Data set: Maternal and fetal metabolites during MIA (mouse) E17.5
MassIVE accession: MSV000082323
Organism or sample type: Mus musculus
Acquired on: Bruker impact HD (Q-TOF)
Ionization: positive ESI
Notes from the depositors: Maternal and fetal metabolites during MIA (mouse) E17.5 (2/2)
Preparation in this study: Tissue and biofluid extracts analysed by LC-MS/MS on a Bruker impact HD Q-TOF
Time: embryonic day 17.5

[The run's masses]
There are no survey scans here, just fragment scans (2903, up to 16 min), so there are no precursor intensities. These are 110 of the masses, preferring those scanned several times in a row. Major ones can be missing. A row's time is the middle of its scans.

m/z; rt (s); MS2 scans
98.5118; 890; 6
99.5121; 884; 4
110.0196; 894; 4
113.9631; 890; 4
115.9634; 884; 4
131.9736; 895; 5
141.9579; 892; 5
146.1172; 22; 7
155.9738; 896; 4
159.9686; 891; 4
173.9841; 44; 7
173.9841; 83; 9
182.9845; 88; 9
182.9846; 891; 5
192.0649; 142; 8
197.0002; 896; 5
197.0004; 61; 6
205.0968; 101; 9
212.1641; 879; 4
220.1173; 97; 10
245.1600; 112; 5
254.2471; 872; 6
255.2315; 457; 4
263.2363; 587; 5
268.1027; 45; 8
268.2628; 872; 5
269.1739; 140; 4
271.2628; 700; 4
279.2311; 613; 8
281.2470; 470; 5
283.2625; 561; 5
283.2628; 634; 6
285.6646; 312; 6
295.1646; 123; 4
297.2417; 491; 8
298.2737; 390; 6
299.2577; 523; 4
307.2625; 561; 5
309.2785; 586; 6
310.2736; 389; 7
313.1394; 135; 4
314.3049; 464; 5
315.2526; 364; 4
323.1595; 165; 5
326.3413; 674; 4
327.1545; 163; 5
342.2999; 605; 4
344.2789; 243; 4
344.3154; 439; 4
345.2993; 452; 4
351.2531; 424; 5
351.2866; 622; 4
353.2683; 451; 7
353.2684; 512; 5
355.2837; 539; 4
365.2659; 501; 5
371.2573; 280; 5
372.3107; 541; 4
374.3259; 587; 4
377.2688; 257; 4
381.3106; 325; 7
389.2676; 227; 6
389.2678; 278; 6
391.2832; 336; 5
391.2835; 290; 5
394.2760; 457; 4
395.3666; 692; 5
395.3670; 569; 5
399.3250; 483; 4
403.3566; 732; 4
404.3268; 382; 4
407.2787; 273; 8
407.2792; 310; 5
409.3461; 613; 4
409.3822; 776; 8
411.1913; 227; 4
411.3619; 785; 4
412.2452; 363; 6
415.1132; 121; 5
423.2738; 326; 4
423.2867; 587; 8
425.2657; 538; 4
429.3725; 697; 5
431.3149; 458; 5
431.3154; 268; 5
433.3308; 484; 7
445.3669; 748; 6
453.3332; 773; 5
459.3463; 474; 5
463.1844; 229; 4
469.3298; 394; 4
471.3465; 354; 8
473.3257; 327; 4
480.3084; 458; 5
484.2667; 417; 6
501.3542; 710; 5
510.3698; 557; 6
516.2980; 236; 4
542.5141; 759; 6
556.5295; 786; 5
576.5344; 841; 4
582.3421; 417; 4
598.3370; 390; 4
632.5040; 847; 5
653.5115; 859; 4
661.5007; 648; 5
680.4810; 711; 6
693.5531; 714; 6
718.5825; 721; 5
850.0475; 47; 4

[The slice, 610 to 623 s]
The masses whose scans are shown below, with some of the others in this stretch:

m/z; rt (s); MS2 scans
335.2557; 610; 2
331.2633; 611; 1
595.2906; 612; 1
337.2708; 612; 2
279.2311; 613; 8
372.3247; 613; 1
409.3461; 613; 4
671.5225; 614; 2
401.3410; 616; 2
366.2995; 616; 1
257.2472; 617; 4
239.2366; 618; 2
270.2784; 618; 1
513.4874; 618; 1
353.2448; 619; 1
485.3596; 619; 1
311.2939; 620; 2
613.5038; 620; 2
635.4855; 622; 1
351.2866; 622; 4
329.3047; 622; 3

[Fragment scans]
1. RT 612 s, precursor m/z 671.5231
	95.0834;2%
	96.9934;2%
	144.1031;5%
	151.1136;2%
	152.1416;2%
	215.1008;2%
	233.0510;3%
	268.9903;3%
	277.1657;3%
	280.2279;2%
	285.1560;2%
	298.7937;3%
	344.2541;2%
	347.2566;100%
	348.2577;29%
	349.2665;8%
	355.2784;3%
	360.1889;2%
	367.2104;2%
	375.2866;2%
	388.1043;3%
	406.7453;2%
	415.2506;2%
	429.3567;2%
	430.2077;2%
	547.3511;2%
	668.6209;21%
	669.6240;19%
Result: Ion formula probably C42H71O6+.
Fragment ions:
- 347.2566 C22H35O3+

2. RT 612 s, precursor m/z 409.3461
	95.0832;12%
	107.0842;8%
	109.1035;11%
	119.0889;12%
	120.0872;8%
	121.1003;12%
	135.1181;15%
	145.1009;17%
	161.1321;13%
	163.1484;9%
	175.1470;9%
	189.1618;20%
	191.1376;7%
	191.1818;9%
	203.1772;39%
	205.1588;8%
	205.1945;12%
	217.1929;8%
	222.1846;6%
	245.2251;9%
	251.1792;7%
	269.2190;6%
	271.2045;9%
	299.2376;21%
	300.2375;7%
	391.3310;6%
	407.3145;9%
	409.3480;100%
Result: Small ions: 161.1321 C12H17+, 145.1009 C11H13+, 121.1003 C9H13+. No confident formula. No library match.

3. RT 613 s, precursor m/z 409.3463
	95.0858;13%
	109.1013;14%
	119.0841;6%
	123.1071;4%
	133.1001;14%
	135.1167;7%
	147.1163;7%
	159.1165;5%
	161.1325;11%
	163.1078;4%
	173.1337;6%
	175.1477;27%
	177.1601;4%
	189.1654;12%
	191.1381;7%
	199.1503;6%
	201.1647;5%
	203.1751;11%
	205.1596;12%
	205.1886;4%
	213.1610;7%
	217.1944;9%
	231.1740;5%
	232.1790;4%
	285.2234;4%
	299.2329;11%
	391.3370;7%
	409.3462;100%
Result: Composition C29H45O+; not identified further.

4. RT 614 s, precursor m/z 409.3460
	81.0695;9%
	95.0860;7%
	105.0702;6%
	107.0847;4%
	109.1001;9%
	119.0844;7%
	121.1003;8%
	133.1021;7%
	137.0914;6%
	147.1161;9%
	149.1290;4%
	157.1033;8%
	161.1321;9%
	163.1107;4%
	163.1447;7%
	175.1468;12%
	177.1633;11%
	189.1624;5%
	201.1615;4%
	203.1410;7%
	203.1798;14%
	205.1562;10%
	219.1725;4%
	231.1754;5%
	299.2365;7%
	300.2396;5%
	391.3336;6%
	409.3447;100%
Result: Ion formula probably C29H45O+.
Fragment ions:
- 409.3447 C29H45O+ (precursor)
- 391.3336 C29H43+
- 299.2365 C21H31O+
- 219.1725 C15H23O+
- 189.1624 C14H21+
- 177.1633 C13H21+
- 175.1468 C13H19+
- 163.1107 C11H15O+
- 161.1321 C12H17+
- 147.1161 C11H15+
- 121.1003 C9H13+
- 119.0844 C9H11+
- 109.1001 C8H13+
- 107.0847 C8H11+
- 105.0702 C8H9+
- 95.0860 C7H11+
- 81.0695 C6H9+

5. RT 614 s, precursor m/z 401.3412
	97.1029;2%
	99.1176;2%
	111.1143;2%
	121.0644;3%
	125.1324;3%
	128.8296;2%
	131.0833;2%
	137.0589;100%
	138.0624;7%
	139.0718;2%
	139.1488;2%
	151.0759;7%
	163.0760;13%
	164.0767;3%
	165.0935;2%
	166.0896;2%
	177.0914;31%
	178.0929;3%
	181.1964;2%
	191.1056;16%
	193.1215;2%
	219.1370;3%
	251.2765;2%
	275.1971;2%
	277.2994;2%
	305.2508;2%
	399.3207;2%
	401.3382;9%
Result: C27H45O2+; most likely C27H44O2 as [M+H]+. No structure assigned. A better scan would help confirm this.
Possible structures for C27H44O2 [M+H]+ (probability):
- CC(=CCCC(C)CCCC1(C)CCc2cc(O)cc(C)c2O1)CCCC(C)C (0.29)
- C=C(CCCC(C)CCCC(C)CCCC(C)C)CCC1=CC(=O)C=C(C)C1=O (0.04)
- none of these (0.67)
Fragment ions:
- 401.3382 C27H45O2+ (precursor)
- 191.1056 C12H15O2+
- 137.0589 C8H9O2+

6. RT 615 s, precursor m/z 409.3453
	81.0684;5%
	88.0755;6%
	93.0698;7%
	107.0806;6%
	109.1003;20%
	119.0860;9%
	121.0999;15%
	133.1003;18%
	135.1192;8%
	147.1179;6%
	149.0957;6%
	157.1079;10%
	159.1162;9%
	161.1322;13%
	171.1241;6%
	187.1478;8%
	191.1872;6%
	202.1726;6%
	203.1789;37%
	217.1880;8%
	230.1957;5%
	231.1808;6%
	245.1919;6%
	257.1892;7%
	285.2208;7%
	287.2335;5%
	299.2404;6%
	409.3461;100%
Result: Ion formula probably C29H45O+.
Fragment ions:
- 409.3461 C29H45O+ (precursor)
- 285.2208 C20H29O+
- 257.1892 C18H25O+
- 203.1789 C15H23+
- 187.1478 C14H19+
- 161.1322 C12H17+
- 159.1162 C12H15+
- 149.0957 C10H13O+
- 133.1003 C10H13+
- 121.0999 C9H13+
- 119.0860 C9H11+
- 109.1003 C8H13+
- 93.0698 C7H9+

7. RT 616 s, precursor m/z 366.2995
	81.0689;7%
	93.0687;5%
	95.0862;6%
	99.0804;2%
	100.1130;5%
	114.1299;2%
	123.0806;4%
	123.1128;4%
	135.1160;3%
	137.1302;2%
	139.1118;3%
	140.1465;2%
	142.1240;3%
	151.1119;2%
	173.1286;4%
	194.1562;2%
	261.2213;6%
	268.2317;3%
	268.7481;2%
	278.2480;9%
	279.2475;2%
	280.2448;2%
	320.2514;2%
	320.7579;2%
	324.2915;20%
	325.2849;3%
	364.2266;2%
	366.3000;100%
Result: Ion formula probably C22H40NO3+.

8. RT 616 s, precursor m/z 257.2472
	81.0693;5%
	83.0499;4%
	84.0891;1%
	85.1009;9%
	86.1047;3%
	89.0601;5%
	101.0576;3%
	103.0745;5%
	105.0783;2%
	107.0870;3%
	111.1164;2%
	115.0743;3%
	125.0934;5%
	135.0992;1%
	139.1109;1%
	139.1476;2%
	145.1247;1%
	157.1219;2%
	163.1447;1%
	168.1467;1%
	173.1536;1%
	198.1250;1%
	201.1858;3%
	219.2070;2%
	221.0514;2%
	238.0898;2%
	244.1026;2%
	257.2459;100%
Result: Composition C16H33O2+; not identified further. May be an in-source fragment.

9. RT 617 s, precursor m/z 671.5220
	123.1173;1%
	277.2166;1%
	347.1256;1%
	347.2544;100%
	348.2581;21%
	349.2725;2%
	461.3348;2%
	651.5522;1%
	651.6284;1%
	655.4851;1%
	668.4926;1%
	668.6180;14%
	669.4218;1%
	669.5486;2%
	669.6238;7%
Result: C40H72NaO6+; most likely C20H36O3 as [2M+Na]+. No structure assigned. This ion alone may not settle the call.
Fragment ions:
- 347.2544 C20H36NaO3+

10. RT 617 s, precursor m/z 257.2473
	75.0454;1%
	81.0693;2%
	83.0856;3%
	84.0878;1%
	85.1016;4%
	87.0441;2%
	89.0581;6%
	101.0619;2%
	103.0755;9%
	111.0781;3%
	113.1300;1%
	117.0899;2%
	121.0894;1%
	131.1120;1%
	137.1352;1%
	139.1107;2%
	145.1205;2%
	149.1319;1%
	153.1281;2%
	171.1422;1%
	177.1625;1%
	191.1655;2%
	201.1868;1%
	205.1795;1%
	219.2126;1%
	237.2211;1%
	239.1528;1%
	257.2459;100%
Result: Composition C16H33O2+; not identified further. May be an in-source fragment.

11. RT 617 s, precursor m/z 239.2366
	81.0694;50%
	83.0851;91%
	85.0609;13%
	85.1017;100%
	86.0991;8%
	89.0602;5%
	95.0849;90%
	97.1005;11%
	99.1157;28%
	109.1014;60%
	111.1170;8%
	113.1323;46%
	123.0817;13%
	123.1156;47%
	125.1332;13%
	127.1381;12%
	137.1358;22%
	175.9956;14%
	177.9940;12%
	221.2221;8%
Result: Small ions: 123.1156 C9H15+, 113.1323 C8H17+, 111.1170 C8H15+, 109.1014 C8H13+, 99.1157 C7H15+, 97.1005 C7H13+, 95.0849 C7H11+, 83.0851 C6H11+, 81.0694 C6H9+. No confident formula. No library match.

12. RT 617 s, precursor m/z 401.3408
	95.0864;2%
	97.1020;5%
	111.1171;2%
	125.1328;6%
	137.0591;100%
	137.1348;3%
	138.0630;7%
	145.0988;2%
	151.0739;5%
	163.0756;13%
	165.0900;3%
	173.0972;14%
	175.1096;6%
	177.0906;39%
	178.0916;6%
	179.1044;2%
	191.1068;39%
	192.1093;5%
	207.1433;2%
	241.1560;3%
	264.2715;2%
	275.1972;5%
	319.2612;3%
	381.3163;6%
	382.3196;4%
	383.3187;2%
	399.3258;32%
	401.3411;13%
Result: C27H45O2+; most likely C27H44O2 as [M+H]+. No structure assigned.
Fragment ions:
- 401.3411 C27H45O2+ (precursor)
- 191.1068 C12H15O2+
- 177.0906 C11H13O2+
- 163.0756 C10H11O2+
- 151.0739 C9H11O2+
- 137.0591 C8H9O2+
- 125.1328 C9H17+

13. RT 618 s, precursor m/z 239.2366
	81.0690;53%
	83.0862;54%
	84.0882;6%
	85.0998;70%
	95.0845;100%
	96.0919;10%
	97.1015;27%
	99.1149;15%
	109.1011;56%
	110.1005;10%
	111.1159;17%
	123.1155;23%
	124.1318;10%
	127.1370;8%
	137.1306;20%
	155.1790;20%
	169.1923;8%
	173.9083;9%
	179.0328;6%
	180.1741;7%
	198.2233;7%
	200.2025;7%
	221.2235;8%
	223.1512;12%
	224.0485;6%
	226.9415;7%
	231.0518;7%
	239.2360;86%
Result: Composition C16H31O+; not identified further. May be an in-source fragment.
Fragment ions:
- 239.2360 C16H31O+ (precursor)
- 155.1790 C11H23+
- 123.1155 C9H15+
- 111.1159 C8H15+
- 109.1011 C8H13+
- 97.1015 C7H13+
- 95.0845 C7H11+
- 81.0690 C6H9+

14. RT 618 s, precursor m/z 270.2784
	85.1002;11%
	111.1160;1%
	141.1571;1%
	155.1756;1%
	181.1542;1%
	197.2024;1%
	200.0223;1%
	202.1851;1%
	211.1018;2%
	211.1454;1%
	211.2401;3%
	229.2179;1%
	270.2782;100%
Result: Ion formula probably C17H36NO+.
Fragment ions:
- 270.2782 C17H36NO+ (precursor)
- 111.1160 C8H15+
- 85.1002 C6H13+

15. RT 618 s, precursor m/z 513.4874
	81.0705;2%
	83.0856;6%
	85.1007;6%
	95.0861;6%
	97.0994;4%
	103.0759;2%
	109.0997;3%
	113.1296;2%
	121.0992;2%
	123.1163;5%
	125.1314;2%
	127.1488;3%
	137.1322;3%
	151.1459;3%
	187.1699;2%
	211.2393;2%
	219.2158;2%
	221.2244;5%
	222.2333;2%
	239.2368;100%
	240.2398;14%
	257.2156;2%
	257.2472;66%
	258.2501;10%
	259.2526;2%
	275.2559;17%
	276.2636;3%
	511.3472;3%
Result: Composition C32H65O4+; not identified further.
Fragment ions:
- 275.2559 C16H35O3+
- 257.2472 C16H33O2+
- 239.2368 C16H31O+
- 123.1163 C9H15+
- 95.0861 C7H11+
- 85.1007 C6H13+
- 83.0856 C6H11+

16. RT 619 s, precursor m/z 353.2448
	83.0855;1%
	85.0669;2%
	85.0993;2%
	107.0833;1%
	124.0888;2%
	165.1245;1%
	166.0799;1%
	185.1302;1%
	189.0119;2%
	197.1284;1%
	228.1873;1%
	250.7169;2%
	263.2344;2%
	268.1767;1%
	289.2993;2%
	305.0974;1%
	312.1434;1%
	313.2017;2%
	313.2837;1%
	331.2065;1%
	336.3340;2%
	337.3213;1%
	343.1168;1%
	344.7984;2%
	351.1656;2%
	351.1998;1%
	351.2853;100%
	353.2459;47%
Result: Composition C22H34NaO2+; not identified further. This ion alone may not settle the call. Some main peaks are unassigned, so the spectrum may be mixed.

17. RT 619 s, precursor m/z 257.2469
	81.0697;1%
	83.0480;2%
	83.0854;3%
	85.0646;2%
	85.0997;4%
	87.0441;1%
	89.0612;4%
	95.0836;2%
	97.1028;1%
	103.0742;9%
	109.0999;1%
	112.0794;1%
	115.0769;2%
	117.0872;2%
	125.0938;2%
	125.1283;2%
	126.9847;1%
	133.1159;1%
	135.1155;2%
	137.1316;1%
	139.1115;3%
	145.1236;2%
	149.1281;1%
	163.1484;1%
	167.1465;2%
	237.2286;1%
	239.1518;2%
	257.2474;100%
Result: Composition C16H33O2+; not identified further. May be an in-source fragment.

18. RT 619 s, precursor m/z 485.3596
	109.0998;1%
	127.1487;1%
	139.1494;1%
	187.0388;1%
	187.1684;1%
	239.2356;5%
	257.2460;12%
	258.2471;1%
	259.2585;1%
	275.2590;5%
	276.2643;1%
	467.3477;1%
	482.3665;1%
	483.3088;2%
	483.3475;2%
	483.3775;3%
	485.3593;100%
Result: Ion formula probably C29H50NaO4+. This ion alone may not settle the call.
Fragment ions:
- 485.3593 C29H50NaO4+ (precursor)
- 467.3477 C29H48NaO3+
- 257.2460 C16H33O2+
- 239.2356 C16H31O+
- 187.1684 C11H23O2+
- 109.0998 C8H13+

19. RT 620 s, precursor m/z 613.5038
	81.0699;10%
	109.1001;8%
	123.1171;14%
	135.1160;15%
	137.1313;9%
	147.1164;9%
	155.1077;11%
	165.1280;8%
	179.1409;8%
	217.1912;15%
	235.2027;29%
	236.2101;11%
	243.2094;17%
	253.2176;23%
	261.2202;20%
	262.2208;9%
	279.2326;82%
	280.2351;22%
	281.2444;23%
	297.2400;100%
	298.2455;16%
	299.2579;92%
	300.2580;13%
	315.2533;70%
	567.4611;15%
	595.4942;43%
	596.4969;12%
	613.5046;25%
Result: Ion formula probably C36H69O7+. This ion alone may not settle the call.
Fragment ions:
- 613.5046 C36H69O7+ (precursor)
- 567.4611 C34H63O6+
- 315.2533 C18H35O4+
- 299.2579 C18H35O3+
- 297.2400 C18H33O3+
- 261.2202 C18H29O+
- 243.2094 C18H27+
- 147.1164 C11H15+
- 137.1313 C10H17+
- 135.1160 C10H15+
- 123.1171 C9H15+
- 109.1001 C8H13+
- 81.0699 C6H9+

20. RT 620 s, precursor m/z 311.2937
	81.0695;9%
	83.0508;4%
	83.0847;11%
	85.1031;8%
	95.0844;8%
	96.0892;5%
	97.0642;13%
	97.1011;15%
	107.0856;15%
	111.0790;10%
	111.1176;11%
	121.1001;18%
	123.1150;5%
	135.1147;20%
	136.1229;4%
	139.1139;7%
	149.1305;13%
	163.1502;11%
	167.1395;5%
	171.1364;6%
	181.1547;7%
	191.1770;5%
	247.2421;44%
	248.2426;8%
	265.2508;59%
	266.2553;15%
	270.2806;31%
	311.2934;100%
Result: C20H39O2+; most likely C20H38O2 as [M+H]+. No structure assigned.
Fragment ions:
- 311.2934 C20H39O2+ (precursor)
- 265.2508 C18H33O+
- 247.2421 C18H31+
- 171.1364 C10H19O2+
- 121.1001 C9H13+
- 111.0790 C7H11O+
- 107.0856 C8H11+
- 97.1011 C7H13+
- 97.0642 C6H9O+
- 95.0844 C7H11+
- 83.0847 C6H11+
- 81.0695 C6H9+

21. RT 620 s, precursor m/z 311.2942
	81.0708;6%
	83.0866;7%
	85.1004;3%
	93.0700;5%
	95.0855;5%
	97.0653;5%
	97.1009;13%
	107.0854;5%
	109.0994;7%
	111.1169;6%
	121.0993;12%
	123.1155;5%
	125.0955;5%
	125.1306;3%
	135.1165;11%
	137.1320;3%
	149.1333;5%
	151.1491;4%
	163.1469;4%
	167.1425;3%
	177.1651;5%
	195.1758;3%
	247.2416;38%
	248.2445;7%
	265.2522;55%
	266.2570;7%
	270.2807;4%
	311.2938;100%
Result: C20H39O2+; most likely C20H38O2 as [M+H]+. No structure assigned. Class: Fatty Acyls.
Fragment ions:
- 311.2938 C20H39O2+ (precursor)
- 265.2522 C18H33O+
- 247.2416 C18H31+
- 167.1425 C11H19O+
- 163.1469 C12H19+
- 137.1320 C10H17+
- 135.1165 C10H15+
- 125.0955 C8H13O+
- 123.1155 C9H15+
- 111.1169 C8H15+
- 107.0854 C8H11+
- 97.1009 C7H13+
- 97.0653 C6H9O+
- 95.0855 C7H11+
- 93.0700 C7H9+
- 85.1004 C6H13+

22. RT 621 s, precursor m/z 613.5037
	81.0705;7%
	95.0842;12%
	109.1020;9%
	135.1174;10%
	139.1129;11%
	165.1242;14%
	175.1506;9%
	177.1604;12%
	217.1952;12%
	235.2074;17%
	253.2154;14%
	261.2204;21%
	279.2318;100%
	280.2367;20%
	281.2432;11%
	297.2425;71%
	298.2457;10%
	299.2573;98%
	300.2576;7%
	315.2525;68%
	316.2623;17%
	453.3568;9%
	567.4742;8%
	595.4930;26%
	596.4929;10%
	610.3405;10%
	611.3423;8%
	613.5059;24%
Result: Ion formula probably C36H69O7+.
Fragment ions:
- 613.5059 C36H69O7+ (precursor)
- 595.4930 C36H67O6+
- 453.3568 C27H49O5+
- 315.2525 C18H35O4+
- 299.2573 C18H35O3+
- 297.2425 C18H33O3+
- 279.2318 C18H31O2+
- 261.2204 C18H29O+
- 253.2154 C16H29O2+
- 217.1952 C16H25+
- 95.0842 C7H11+
- 81.0705 C6H9+

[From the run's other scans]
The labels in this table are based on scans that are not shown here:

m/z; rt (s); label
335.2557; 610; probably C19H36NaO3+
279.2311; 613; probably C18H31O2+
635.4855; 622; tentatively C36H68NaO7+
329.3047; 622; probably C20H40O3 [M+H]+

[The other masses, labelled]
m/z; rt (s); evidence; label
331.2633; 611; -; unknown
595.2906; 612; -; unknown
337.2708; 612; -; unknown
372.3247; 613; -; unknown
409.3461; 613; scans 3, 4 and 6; probably C29H45O+
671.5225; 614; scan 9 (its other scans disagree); probably C20H36O3 [2M+Na]+
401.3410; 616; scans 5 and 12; probably C27H44O2 [M+H]+
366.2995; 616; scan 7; tentatively C22H40NO3+
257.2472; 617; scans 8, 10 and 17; probably C16H33O2+
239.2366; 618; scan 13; probably C16H31O+
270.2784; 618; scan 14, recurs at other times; tentatively C17H36NO+ (perhaps background, or a peak's tail)
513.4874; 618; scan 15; C32H65O4+
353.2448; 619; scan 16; probably C22H34NaO2+ (the spectrum may be mixed)
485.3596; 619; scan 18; tentatively C29H50NaO4+
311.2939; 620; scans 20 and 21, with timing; probably [M+H-H2O]+ of the molecule that gives 329.3047 (C20H40O3)
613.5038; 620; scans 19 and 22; tentatively C36H69O7+
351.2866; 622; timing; probably [M+Na]+ of the molecule that gives 329.3047 (C20H40O3)

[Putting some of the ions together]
- At 622 s, 3 masses probably come from one molecule, C20H40O3: 329.3047 [M+H]+, 351.2866 [M+Na]+ and 311.2939 [M+H-H2O]+.